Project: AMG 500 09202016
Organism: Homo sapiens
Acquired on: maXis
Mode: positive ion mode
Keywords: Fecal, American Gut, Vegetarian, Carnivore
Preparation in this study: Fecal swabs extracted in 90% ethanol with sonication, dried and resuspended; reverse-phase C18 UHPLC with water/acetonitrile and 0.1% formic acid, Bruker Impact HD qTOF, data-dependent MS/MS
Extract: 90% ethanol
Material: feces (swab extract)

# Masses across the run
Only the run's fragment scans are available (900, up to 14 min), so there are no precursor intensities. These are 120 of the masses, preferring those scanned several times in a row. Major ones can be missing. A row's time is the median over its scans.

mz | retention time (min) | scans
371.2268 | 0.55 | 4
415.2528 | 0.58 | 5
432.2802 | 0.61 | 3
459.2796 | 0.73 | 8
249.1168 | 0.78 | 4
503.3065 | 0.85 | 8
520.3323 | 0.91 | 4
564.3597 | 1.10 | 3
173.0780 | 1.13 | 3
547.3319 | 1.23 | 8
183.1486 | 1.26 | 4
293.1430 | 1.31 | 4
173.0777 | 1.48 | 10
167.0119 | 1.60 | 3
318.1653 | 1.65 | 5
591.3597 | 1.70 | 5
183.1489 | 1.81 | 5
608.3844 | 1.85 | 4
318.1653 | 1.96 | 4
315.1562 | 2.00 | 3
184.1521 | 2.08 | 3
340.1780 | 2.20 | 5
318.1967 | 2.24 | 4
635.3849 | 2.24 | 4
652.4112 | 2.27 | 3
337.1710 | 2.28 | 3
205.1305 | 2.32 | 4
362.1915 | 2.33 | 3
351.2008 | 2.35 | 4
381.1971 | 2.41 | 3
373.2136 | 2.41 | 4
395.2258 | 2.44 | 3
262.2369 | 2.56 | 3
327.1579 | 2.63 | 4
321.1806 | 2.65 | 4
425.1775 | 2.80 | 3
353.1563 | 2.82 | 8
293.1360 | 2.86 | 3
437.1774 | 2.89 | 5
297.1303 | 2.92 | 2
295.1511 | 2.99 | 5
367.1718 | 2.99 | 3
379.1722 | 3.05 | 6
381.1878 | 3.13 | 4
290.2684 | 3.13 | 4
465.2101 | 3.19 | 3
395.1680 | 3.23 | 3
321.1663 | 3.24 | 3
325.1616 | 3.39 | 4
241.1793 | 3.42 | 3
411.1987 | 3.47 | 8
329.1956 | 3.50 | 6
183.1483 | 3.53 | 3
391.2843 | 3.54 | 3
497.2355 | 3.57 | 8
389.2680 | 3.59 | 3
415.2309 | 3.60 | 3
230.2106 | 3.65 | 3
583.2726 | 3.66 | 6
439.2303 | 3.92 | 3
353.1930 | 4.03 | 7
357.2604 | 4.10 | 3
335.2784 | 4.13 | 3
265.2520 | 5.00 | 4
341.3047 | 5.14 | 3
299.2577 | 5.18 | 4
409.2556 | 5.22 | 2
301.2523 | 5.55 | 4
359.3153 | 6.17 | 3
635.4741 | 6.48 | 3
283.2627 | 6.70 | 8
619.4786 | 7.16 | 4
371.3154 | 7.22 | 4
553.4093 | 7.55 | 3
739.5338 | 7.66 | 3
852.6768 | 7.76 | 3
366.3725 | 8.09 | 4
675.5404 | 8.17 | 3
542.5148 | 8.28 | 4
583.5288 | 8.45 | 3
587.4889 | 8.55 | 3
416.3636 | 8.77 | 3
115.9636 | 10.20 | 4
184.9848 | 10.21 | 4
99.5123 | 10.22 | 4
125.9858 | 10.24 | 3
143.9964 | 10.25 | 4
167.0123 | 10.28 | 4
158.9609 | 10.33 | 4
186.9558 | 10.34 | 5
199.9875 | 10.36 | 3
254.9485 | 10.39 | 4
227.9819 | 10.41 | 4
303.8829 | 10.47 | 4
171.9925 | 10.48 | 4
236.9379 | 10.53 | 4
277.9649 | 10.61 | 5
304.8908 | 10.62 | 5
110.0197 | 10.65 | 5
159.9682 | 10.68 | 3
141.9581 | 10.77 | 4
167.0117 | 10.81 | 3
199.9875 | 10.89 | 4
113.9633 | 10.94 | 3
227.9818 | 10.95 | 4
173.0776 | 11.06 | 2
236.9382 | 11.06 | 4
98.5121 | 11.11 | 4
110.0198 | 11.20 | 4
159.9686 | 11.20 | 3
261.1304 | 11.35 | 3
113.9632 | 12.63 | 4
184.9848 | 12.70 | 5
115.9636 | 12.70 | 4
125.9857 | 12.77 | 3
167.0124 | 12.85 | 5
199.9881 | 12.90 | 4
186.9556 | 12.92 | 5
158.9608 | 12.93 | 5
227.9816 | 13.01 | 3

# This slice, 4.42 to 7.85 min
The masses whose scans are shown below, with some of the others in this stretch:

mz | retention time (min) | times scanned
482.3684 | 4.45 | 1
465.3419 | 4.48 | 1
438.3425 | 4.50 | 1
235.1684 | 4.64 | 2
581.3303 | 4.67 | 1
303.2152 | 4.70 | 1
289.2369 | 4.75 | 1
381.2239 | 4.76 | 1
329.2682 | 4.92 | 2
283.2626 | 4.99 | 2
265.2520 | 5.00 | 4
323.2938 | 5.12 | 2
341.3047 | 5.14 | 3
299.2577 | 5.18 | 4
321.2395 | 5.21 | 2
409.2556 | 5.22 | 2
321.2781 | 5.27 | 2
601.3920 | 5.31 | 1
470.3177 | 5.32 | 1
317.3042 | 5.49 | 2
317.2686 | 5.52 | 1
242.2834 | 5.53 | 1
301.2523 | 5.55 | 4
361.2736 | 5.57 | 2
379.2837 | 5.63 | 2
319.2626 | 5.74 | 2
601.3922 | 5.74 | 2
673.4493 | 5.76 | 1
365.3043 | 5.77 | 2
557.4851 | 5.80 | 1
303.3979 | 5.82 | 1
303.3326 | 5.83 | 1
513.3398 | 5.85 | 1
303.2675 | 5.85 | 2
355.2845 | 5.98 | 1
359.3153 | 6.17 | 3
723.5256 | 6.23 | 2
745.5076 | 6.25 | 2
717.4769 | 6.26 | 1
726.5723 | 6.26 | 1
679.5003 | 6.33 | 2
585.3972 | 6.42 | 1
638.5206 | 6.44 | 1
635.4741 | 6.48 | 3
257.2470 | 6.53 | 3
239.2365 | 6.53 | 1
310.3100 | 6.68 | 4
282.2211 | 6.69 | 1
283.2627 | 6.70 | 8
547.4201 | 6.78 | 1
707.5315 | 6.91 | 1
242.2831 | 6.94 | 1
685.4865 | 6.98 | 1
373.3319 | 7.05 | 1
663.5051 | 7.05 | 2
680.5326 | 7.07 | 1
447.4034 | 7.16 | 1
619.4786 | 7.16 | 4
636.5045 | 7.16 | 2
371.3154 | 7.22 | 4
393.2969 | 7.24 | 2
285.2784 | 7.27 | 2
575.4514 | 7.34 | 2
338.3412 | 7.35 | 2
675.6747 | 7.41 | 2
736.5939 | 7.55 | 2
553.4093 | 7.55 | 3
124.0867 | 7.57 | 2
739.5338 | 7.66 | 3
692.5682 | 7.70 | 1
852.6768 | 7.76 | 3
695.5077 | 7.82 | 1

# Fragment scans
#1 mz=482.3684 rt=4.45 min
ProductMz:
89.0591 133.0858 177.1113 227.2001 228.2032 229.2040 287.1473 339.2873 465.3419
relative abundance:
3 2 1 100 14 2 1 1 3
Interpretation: [M+NH4]+ of C24H48O8; probably CCCCCCCCCCCC(=O)OCCOCCOCCOCCOCCOCCO or a near isomer. Likely class: Fatty Acyls.
Fragment ions:
227.2001 = C14H27O2+

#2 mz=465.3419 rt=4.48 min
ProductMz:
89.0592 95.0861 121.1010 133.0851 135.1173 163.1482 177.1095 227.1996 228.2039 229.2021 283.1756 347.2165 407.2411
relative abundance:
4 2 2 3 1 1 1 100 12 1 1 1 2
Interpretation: Appears at about the same time as scan 1, and together they fit one molecule, C24H48O8, as [M+NH4]+ there and [M+H]+ here. So this ion is probably C24H49O8+.
Fragment ions:
227.1996 = C14H27O2+
89.0592 = C4H9O2+

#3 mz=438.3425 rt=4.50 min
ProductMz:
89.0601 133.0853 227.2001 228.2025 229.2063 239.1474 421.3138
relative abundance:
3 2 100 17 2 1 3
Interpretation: [M+NH4]+ of C22H44O7; probably CCCCCCCCCCCC(=O)OCCOCCOCCOCCOCCO or a near isomer. Likely class: Fatty Acyls.
Fragment ions:
227.2001 = C14H27O2+

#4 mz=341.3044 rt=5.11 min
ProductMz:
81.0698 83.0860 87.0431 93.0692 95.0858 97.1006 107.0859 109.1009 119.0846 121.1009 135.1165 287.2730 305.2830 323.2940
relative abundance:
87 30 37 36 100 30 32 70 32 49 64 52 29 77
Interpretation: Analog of MG 18:2; mass difference -13.9793, +H2 -O. (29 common, 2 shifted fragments) So [M+H]+ of C21H40O3. Treat the relationship as a lead only.
Fragment ions:
323.2940 = C21H39O2+
135.1165 = C10H15+
121.1009 = C9H13+
119.0846 = C9H11+
109.1009 = C8H13+
107.0859 = C8H11+
97.1006 = C7H13+
95.0858 = C7H11+
93.0692 = C7H9+
83.0860 = C6H11+
81.0698 = C6H9+

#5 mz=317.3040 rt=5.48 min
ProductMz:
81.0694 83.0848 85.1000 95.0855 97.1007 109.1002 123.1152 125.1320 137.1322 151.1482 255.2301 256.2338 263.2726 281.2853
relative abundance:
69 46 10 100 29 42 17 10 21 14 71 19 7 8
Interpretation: C19H41O3+; most likely C19H40O3 as [M+H]+. No structure assigned. Likely class: Fatty Acyls.
Fragment ions:
281.2853 = C19H37O+
263.2726 = C19H35+
255.2301 = C16H31O2+
151.1482 = C11H19+
137.1322 = C10H17+
125.1320 = C9H17+
109.1002 = C8H13+
97.1007 = C7H13+
95.0855 = C7H11+
85.1000 = C6H13+
83.0848 = C6H11+
81.0694 = C6H9+

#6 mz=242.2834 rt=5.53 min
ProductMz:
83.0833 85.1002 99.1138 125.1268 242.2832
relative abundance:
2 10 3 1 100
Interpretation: Composition C16H36N+; not identified further. Likely class: Organonitrogen compounds.
Fragment ions:
242.2832 = precursor
85.1002 = C6H13+

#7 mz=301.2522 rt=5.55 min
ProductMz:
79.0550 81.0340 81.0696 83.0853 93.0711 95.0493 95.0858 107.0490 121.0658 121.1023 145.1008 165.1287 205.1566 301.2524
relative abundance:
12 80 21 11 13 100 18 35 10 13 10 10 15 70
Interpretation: Composition C21H33O+; not identified further.
Fragment ions:
301.2524 = precursor
145.1008 = C11H13+
107.0490 = C7H7O+
95.0858 = C7H11+
95.0493 = C6H7O+
83.0853 = C6H11+
81.0696 = C6H9+
81.0340 = C5H5O+
79.0550 = C6H7+
Chance of each structure:
2-[(1E,8Z,11Z)-heptadeca-1,8,11-trienyl]furan, CCCCCC=CCC=CCCCCCC=Cc1ccco1 as [M+H]+ 44%
1,4-Epoxy-16-hydroxyheneicos-1,3,12,14-tetraene, CCCCCC(O)C=CC=CCCCCCCCc1ccco1 as [M+H-H2O]+ 9%
other 47%

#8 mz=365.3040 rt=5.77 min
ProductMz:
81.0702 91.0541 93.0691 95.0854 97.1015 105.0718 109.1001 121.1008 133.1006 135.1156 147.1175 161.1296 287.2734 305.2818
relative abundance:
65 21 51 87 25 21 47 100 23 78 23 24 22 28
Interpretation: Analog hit: MG 18:1 | [M+H-H2O]+ | delta +26.0157 | +C2H2. 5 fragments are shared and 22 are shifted. Ion formula C23H41O3+. Reads as C2H2 more (two carbons and a double bond). The formula is firmer than the structure.
Fragment ions:
147.1175 = C11H15+
135.1156 = C10H15+
133.1006 = C10H13+
121.1008 = C9H13+
109.1001 = C8H13+
97.1015 = C7H13+
95.0854 = C7H11+
93.0691 = C7H9+
91.0541 = C7H7+
81.0702 = C6H9+

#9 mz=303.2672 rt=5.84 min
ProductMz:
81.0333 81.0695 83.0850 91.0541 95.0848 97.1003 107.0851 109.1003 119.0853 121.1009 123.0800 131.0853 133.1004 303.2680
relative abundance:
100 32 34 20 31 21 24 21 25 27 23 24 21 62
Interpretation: Composition C21H35O+; not identified further.
Fragment ions:
303.2680 = precursor
133.1004 = C10H13+
131.0853 = C10H11+
123.0800 = C8H11O+
121.1009 = C9H13+
119.0853 = C9H11+
109.1003 = C8H13+
107.0851 = C8H11+
97.1003 = C7H13+
95.0848 = C7H11+
91.0541 = C7H7+
83.0850 = C6H11+
81.0695 = C6H9+
81.0333 = C5H5O+
Chance of each structure for C21H34O [M+H]+:
2-[(8Z,11Z)-heptadeca-8,11-dienyl]furan, CCCCCC=CCC=CCCCCCCCc1ccco1 11%
other 89%

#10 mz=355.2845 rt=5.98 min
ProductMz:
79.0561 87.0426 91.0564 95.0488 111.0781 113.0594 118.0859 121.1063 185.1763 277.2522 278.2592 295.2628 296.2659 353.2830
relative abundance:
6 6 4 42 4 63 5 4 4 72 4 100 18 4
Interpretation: C21H39O4+; most likely C21H38O4 as [M+H]+. No structure assigned.
Fragment ions:
295.2628 = C19H35O2+
277.2522 = C19H33O+
113.0594 = C6H9O2+
95.0488 = C6H7O+
Chance of each structure for C21H38O4 [M+H]+:
Persenone B, CCCCCCCCCCCCCC=CC(=O)CC(O)COC(C)=O 37%
C=CCCCCCCCC(O)C1CC(OC(C)=O)C(CCCCC)O1 3%
other 60%

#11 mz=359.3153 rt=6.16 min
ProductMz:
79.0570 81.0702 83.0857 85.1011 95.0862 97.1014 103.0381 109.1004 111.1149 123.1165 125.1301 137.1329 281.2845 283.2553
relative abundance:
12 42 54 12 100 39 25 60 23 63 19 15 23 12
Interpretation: C21H43O4+; most likely C21H42O4 as [M+H]+. No structure assigned. Likely class: Fatty Acyls.
Fragment ions:
281.2845 = C19H37O+
137.1329 = C10H17+
123.1165 = C9H15+
109.1004 = C8H13+
103.0381 = C4H7O3+
97.1014 = C7H13+
95.0862 = C7H11+
85.1011 = C6H13+
83.0857 = C6H11+
81.0702 = C6H9+
Chance of each structure for C21H42O4 [M+H]+:
CCCCCCCCCCCCCCCC(O)CC(O)COC(C)=O (in silico) 15%
other 85%

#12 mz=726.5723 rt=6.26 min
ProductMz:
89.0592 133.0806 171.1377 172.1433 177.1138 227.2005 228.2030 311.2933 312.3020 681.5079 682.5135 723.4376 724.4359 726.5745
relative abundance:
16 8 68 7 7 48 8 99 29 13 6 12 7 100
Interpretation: C38H80NO11+; most likely C38H76O11 as [M+NH4]+. No structure assigned. Likely class: Fatty Acyls.
Fragment ions:
726.5745 = precursor
311.2933 = C20H39O2+
227.2005 = C14H27O2+
171.1377 = C10H19O2+
Chance of each structure for C38H76O11 [M+NH4]+:
CCCCCCCCCCCCCCCCCC(=O)OCCOCCOCCOCCOCCOCCOCCOCCOCCOCC 49%
CCCCCCCCCCCCOCCOCCOCCOCCOCCOCCOCCOCCOCCOC(=O)CCCCCCC 10%
CCCCCCCCC=CCCCCCCCCOCCOCCOCCOCCOCCOCCOCCOCCOCCOCCO 9%
CCCCCCCCCCCC(=O)OCCOCCOCCOCCOCCOCCOCCOCCOCCOCCCCCCCC 3%
other 29%

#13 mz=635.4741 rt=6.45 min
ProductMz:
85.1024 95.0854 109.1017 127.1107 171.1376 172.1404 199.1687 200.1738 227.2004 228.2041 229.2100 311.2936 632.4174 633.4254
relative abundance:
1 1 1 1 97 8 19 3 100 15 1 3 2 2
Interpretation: [M+H]+ of C34H66O10; a weak lead is CCCCCCCCCCCC(=O)OCCOCCOCCOCCOCCOCCOCCOC(=O)CCCCCCC or something close to it.
Fragment ions:
227.2004 = C14H27O2+
199.1687 = C12H23O2+
171.1376 = C10H19O2+

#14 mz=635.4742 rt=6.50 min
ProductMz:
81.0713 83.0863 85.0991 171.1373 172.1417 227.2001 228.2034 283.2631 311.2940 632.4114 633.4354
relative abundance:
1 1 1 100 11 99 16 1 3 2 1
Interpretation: [M+H]+ of C34H66O10; a weak lead is CCCCCCCCCCCC(=O)OCCOCCOCCOCCOCCOCCOCCOC(=O)CCCCCCC or something close to it.
Fragment ions:
227.2001 = C14H27O2+
171.1373 = C10H19O2+

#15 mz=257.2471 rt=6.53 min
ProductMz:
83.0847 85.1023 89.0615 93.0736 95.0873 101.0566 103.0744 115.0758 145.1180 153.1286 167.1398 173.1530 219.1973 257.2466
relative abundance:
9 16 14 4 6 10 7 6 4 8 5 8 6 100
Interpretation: Composition C16H33O2+; not identified further.

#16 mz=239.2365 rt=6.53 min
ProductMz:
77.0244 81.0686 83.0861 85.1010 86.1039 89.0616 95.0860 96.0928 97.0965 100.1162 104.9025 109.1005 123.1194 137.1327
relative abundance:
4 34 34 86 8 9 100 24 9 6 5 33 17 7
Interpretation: Composition C16H31O+; not identified further. Likely class: Fatty Acyls.
Fragment ions:
137.1327 = C10H17+
109.1005 = C8H13+
95.0860 = C7H11+
85.1010 = C6H13+
83.0861 = C6H11+

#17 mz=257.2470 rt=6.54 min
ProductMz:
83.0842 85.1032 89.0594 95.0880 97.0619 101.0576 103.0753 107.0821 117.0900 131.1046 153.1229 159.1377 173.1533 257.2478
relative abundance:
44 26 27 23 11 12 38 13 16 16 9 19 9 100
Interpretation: Composition C16H33O2+; not identified further.

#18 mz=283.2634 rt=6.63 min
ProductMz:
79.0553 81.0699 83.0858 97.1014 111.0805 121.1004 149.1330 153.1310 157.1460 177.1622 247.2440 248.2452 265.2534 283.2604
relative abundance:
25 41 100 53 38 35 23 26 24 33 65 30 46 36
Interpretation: Composition C18H35O2+; not identified further.

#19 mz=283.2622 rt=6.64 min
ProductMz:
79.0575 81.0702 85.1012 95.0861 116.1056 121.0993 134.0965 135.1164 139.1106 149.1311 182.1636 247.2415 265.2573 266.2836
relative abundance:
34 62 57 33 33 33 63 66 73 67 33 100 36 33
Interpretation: Composition C18H35O2+; not identified further.

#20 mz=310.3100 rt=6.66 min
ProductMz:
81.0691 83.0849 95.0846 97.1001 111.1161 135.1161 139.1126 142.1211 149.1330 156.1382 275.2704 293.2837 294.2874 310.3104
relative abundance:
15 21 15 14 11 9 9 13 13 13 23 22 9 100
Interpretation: Composition C20H40NO+; not identified further. Likely class: Fatty Acyls.
Fragment ions:
310.3104 = precursor
293.2837 = C20H37O+
156.1382 = C9H18NO+
149.1330 = C11H17+
139.1126 = C9H15O+
135.1161 = C10H15+
111.1161 = C8H15+
97.1001 = C7H13+
95.0846 = C7H11+
83.0849 = C6H11+
81.0691 = C6H9+

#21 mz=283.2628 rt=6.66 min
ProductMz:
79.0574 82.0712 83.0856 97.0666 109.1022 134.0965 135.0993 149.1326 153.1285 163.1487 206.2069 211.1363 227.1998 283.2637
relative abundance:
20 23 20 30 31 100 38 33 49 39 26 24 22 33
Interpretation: Best ion formula, uncertain: C18H35O2+.

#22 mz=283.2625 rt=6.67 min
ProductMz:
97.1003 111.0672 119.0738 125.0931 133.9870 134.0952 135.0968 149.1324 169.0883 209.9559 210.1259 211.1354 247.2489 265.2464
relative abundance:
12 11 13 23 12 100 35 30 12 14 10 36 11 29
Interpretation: Best ion formula, uncertain: C18H35O2+.

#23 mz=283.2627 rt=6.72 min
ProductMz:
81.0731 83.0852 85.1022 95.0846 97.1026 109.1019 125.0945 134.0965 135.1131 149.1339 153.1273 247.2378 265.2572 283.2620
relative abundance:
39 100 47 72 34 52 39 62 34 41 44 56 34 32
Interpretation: Composition C18H35O2+; not identified further.

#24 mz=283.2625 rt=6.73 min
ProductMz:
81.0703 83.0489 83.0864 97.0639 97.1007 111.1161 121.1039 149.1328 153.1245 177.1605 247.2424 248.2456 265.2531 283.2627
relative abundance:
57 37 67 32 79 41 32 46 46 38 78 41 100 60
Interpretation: Composition C18H35O2+; not identified further.
Fragment ions:
283.2627 = precursor
265.2531 = C18H33O+
247.2424 = C18H31+
149.1328 = C11H17+
111.1161 = C8H15+
97.1007 = C7H13+
97.0639 = C6H9O+
83.0864 = C6H11+
83.0489 = C5H7O+
81.0703 = C6H9+

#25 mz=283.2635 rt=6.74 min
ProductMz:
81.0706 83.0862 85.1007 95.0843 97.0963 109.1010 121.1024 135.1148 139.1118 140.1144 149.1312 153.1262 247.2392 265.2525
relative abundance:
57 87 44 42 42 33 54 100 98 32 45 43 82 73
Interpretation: Composition C18H35O2+; not identified further. This scan alone may not settle the call.

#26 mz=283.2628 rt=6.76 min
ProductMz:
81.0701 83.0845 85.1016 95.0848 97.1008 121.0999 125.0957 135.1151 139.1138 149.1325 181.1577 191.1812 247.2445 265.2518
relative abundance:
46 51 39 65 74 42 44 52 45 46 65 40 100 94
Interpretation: Composition C18H35O2+; not identified further.
Fragment ions:
265.2518 = C18H33O+
181.1577 = C12H21O+
149.1325 = C11H17+
125.0957 = C8H13O+
121.0999 = C9H13+
97.1008 = C7H13+
95.0848 = C7H11+
85.1016 = C6H13+
83.0845 = C6H11+
81.0701 = C6H9+

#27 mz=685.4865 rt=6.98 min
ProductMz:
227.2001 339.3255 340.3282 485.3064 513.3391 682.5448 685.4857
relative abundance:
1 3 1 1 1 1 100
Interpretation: [M+Na]+ of C36H70O10; a weak lead is CCCCCCCCCCCC(=O)OCCOCCOCCOCCOCCOCCOCCOC(=O)CCCCCCCCC or something close to it.
Fragment ions:
685.4857 = precursor
513.3391 = C26H50NaO8+
485.3064 = C24H46NaO8+
339.3255 = C22H43O2+
227.2001 = C14H27O2+

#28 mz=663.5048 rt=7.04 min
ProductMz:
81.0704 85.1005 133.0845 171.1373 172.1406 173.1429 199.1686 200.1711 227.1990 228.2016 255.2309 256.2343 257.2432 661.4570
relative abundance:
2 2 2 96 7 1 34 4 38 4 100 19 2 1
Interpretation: Comes out with scan 27, and the two masses fit one molecule, C36H70O10, as [M+Na]+ there and [M+H]+ here. So this ion is probably C36H71O10+.
Fragment ions:
255.2309 = C16H31O2+
227.1990 = C14H27O2+
199.1686 = C12H23O2+
171.1373 = C10H19O2+

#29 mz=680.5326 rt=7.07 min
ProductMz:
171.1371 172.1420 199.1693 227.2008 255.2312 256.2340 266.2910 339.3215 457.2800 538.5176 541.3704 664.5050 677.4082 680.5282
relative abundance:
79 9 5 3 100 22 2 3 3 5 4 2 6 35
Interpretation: C36H74NO10+; most likely C36H70O10 as [M+NH4]+. No structure assigned.
Fragment ions:
680.5282 = precursor
538.5176 = C34H68NO3+
255.2312 = C16H31O2+
199.1693 = C12H23O2+
171.1371 = C10H19O2+
Chance of each structure for C36H70O10 [M+NH4]+:
CCCCCCCCCCCCCC(=O)OCCOCCOCCOCCOCCOCCOCCOC(=O)CCCCCCC (in silico) 20%
other 80%

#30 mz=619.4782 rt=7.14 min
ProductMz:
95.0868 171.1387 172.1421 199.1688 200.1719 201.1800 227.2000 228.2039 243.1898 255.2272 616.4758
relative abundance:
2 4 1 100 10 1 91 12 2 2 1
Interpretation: Best ion formula, uncertain: C34H67O9+. Another ion of the same compound would help confirm this.
Fragment ions:
227.2000 = C14H27O2+
199.1688 = C12H23O2+
171.1387 = C10H19O2+

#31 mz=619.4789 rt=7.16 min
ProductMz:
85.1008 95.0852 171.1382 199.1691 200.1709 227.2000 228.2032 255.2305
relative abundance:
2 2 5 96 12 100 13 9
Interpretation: Best ion formula, uncertain: C34H67O9+. Another ion of the same compound would help confirm this.
Fragment ions:
255.2305 = C16H31O2+
227.2000 = C14H27O2+
199.1691 = C12H23O2+
171.1382 = C10H19O2+

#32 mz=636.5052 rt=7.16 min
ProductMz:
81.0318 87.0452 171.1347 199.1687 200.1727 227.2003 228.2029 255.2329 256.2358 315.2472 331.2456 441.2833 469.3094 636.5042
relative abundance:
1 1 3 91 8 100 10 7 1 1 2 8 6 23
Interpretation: [M+NH4]+ of C34H66O9; a weak lead is CCCCCCCCCCCC(=O)OCCOCCOCCOCCOCCOCCOC(=O)CCCCCCCCC or something close to it.
Fragment ions:
636.5042 = precursor
255.2329 = C16H31O2+
227.2003 = C14H27O2+
199.1687 = C12H23O2+

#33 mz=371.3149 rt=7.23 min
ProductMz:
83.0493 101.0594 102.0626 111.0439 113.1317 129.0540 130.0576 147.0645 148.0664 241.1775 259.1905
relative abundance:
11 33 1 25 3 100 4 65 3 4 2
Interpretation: C22H42O4, seen as [M+H]+. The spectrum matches Di(2-ethylhexyl) adipate, C(CCC(=O)OCC(CC)CCCC)CC(=O)OCC(CC)CCCC (MSI level 2). (Fatty Acyls).
Fragment ions:
259.1905 = C14H27O4+ from *OC(=O)CCCCC(=O)OCC(CC)CCCC
147.0645 = C6H11O4+
129.0540 = C6H9O3+
111.0439 = C6H7O2+
101.0594 = C5H9O2+

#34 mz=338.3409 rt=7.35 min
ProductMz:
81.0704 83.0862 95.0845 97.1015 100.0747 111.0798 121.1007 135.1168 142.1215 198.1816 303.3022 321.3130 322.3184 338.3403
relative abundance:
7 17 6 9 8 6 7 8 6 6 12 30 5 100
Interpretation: C22H44NO+; most likely C22H43NO as [M+H]+. No structure assigned. Likely class: Fatty Acyls.
Fragment ions:
338.3403 = precursor
321.3130 = C22H41O+
303.3022 = C22H39+
142.1215 = C8H16NO+
135.1168 = C10H15+
121.1007 = C9H13+
111.0798 = C7H11O+
100.0747 = C5H10NO+
97.1015 = C7H13+
95.0845 = C7H11+
83.0862 = C6H11+
81.0704 = C6H9+

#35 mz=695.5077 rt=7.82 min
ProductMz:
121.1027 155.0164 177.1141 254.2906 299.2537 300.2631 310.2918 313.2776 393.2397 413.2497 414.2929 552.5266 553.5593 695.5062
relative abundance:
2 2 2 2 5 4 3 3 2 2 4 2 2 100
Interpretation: No annotation.

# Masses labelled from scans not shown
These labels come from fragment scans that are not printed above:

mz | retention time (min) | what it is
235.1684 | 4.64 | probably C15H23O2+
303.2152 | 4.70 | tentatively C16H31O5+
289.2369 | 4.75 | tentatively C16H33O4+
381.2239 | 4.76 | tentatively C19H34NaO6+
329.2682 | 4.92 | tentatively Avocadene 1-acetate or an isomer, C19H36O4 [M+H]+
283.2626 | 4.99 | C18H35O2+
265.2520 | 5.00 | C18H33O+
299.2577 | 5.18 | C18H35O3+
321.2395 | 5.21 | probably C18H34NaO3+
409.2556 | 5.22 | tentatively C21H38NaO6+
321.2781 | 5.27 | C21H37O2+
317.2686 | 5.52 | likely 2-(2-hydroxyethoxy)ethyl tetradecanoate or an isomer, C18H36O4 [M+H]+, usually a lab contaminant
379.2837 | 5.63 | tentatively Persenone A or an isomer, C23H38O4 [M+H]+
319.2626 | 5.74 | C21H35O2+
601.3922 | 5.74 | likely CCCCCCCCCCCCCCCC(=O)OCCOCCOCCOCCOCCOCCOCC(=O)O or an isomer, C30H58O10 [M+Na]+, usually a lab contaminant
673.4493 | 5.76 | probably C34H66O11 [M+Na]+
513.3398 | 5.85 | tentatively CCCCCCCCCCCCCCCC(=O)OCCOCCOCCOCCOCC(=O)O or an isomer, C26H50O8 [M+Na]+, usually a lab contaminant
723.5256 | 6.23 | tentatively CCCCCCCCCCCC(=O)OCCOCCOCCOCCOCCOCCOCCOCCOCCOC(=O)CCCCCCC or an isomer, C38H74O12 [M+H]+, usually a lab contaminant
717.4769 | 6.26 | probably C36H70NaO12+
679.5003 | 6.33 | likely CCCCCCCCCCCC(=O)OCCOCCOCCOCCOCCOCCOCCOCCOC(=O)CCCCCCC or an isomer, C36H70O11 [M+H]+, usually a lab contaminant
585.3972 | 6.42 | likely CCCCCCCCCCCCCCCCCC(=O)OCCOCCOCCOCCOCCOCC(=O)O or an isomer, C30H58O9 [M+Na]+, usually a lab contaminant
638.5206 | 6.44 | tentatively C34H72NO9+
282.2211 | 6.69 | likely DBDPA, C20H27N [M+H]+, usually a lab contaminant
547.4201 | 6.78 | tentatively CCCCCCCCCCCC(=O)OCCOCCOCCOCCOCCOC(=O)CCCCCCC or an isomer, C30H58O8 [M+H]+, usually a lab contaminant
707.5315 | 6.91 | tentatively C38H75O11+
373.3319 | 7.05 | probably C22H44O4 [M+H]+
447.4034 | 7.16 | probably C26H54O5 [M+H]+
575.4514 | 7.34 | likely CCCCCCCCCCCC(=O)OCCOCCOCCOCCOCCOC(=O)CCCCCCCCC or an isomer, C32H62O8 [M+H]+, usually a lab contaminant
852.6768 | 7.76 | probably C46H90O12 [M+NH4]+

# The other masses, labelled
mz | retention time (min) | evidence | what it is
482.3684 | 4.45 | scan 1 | likely CCCCCCCCCCCC(=O)OCCOCCOCCOCCOCCOCCO or an isomer, C24H48O8 [M+NH4]+, usually a lab contaminant
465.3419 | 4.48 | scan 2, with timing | probably [M+H]+ of the molecule that gives 482.3684 (likely CCCCCCCCCCCC(=O)OCCOCCOCCOCCOCCOCCO or an isomer), usually a lab contaminant
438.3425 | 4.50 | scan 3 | likely CCCCCCCCCCCC(=O)OCCOCCOCCOCCOCCO or an isomer, C22H44O7 [M+NH4]+, usually a lab contaminant
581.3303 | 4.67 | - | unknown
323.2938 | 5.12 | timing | probably [M+H-H2O]+ of the molecule that gives 341.3047 (C21H40O3)
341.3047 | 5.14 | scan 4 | probably C21H40O3 [M+H]+
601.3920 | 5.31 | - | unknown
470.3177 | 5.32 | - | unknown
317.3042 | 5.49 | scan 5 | probably C19H40O3 [M+H]+
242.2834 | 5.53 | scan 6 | C16H36N+
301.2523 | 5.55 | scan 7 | C21H33O+
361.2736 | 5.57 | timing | probably [M+H-H2O]+ of the molecule that gives 379.2837 (tentatively Persenone A or an isomer)
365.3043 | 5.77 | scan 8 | C23H41O3+
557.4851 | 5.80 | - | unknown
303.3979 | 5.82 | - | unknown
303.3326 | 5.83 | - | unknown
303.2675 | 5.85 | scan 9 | C21H35O+
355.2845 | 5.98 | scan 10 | probably C21H38O4 [M+H]+
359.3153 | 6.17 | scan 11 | probably C21H42O4 [M+H]+
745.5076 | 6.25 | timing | probably [M+Na]+ of the molecule that gives 723.5256 (C38H74O12), usually a lab contaminant
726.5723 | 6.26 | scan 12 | probably C38H76O11 [M+NH4]+
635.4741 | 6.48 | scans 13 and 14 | tentatively CCCCCCCCCCCC(=O)OCCOCCOCCOCCOCCOCCOCCOC(=O)CCCCCCC or an isomer, C34H66O10 [M+H]+, usually a lab contaminant
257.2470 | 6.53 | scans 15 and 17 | probably C16H33O2+
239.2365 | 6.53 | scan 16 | C16H31O+
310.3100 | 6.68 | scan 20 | C20H40NO+
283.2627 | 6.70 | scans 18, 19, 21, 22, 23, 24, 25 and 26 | probably C18H35O2+
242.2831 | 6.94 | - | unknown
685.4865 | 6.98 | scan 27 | tentatively CCCCCCCCCCCC(=O)OCCOCCOCCOCCOCCOCCOCCOC(=O)CCCCCCCCC or an isomer, C36H70O10 [M+Na]+, usually a lab contaminant
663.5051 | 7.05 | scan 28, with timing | probably [M+H]+ of the molecule that gives 685.4865 (C36H70O10), usually a lab contaminant
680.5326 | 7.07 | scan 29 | probably C36H70O10 [M+NH4]+
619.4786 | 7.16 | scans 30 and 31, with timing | probably [M+H]+ of the molecule that gives 636.5045 (C34H66O9), usually a lab contaminant
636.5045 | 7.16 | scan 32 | tentatively CCCCCCCCCCCC(=O)OCCOCCOCCOCCOCCOCCOC(=O)CCCCCCCCC or an isomer, C34H66O9 [M+NH4]+, usually a lab contaminant
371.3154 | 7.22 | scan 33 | putatively Di(2-ethylhexyl) adipate, C22H42O4 [M+H]+, usually a lab contaminant
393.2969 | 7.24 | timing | probably [M+Na]+ of the molecule that gives 371.3154 (putatively Di(2-ethylhexyl) adipate), usually a lab contaminant
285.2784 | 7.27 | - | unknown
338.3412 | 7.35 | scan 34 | probably C22H43NO [M+H]+
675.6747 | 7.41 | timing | probably [2M+H]+ of the molecule that gives 338.3412 (C22H43NO)
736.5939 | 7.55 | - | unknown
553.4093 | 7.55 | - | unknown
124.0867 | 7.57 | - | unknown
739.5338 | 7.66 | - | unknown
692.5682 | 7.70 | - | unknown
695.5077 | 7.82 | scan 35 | unknown

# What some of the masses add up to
- At 4.45 min, 2 masses probably come from one molecule, likely CCCCCCCCCCCC(=O)OCCOCCOCCOCCOCCOCCO or an isomer (C24H48O8), usually a lab contaminant: 482.3684 [M+NH4]+ and 465.3419 [M+H]+.
- At 5.14 min, 2 masses probably come from one molecule, C21H40O3: 341.3047 [M+H]+ and 323.2938 [M+H-H2O]+.
- At 5.63 min, 2 masses probably come from one molecule, tentatively Persenone A or an isomer (C23H38O4): 379.2837 [M+H]+ and 361.2736 [M+H-H2O]+.
- At 6.23 min, 2 masses probably come from one molecule, tentatively CCCCCCCCCCCC(=O)OCCOCCOCCOCCOCCOCCOCCOCCOCCOC(=O)CCCCCCC or an isomer (C38H74O12), usually a lab contaminant: 723.5256 [M+H]+ and 745.5076 [M+Na]+.
- At 6.98 min, 2 masses probably come from one molecule, tentatively CCCCCCCCCCCC(=O)OCCOCCOCCOCCOCCOCCOCCOC(=O)CCCCCCCCC or an isomer (C36H70O10), usually a lab contaminant: 685.4865 [M+Na]+ and 663.5051 [M+H]+.
- At 7.16 min, 2 masses probably come from one molecule, tentatively CCCCCCCCCCCC(=O)OCCOCCOCCOCCOCCOCCOC(=O)CCCCCCCCC or an isomer (C34H66O9), usually a lab contaminant: 636.5045 [M+NH4]+ and 619.4786 [M+H]+.
- At 7.22 min, 2 masses probably come from one molecule, putatively Di(2-ethylhexyl) adipate (C22H42O4), usually a lab contaminant: 371.3154 [M+H]+ and 393.2969 [M+Na]+.
- At 7.35 min, 2 masses probably come from one molecule, C22H43NO: 338.3412 [M+H]+ and 675.6747 [2M+H]+.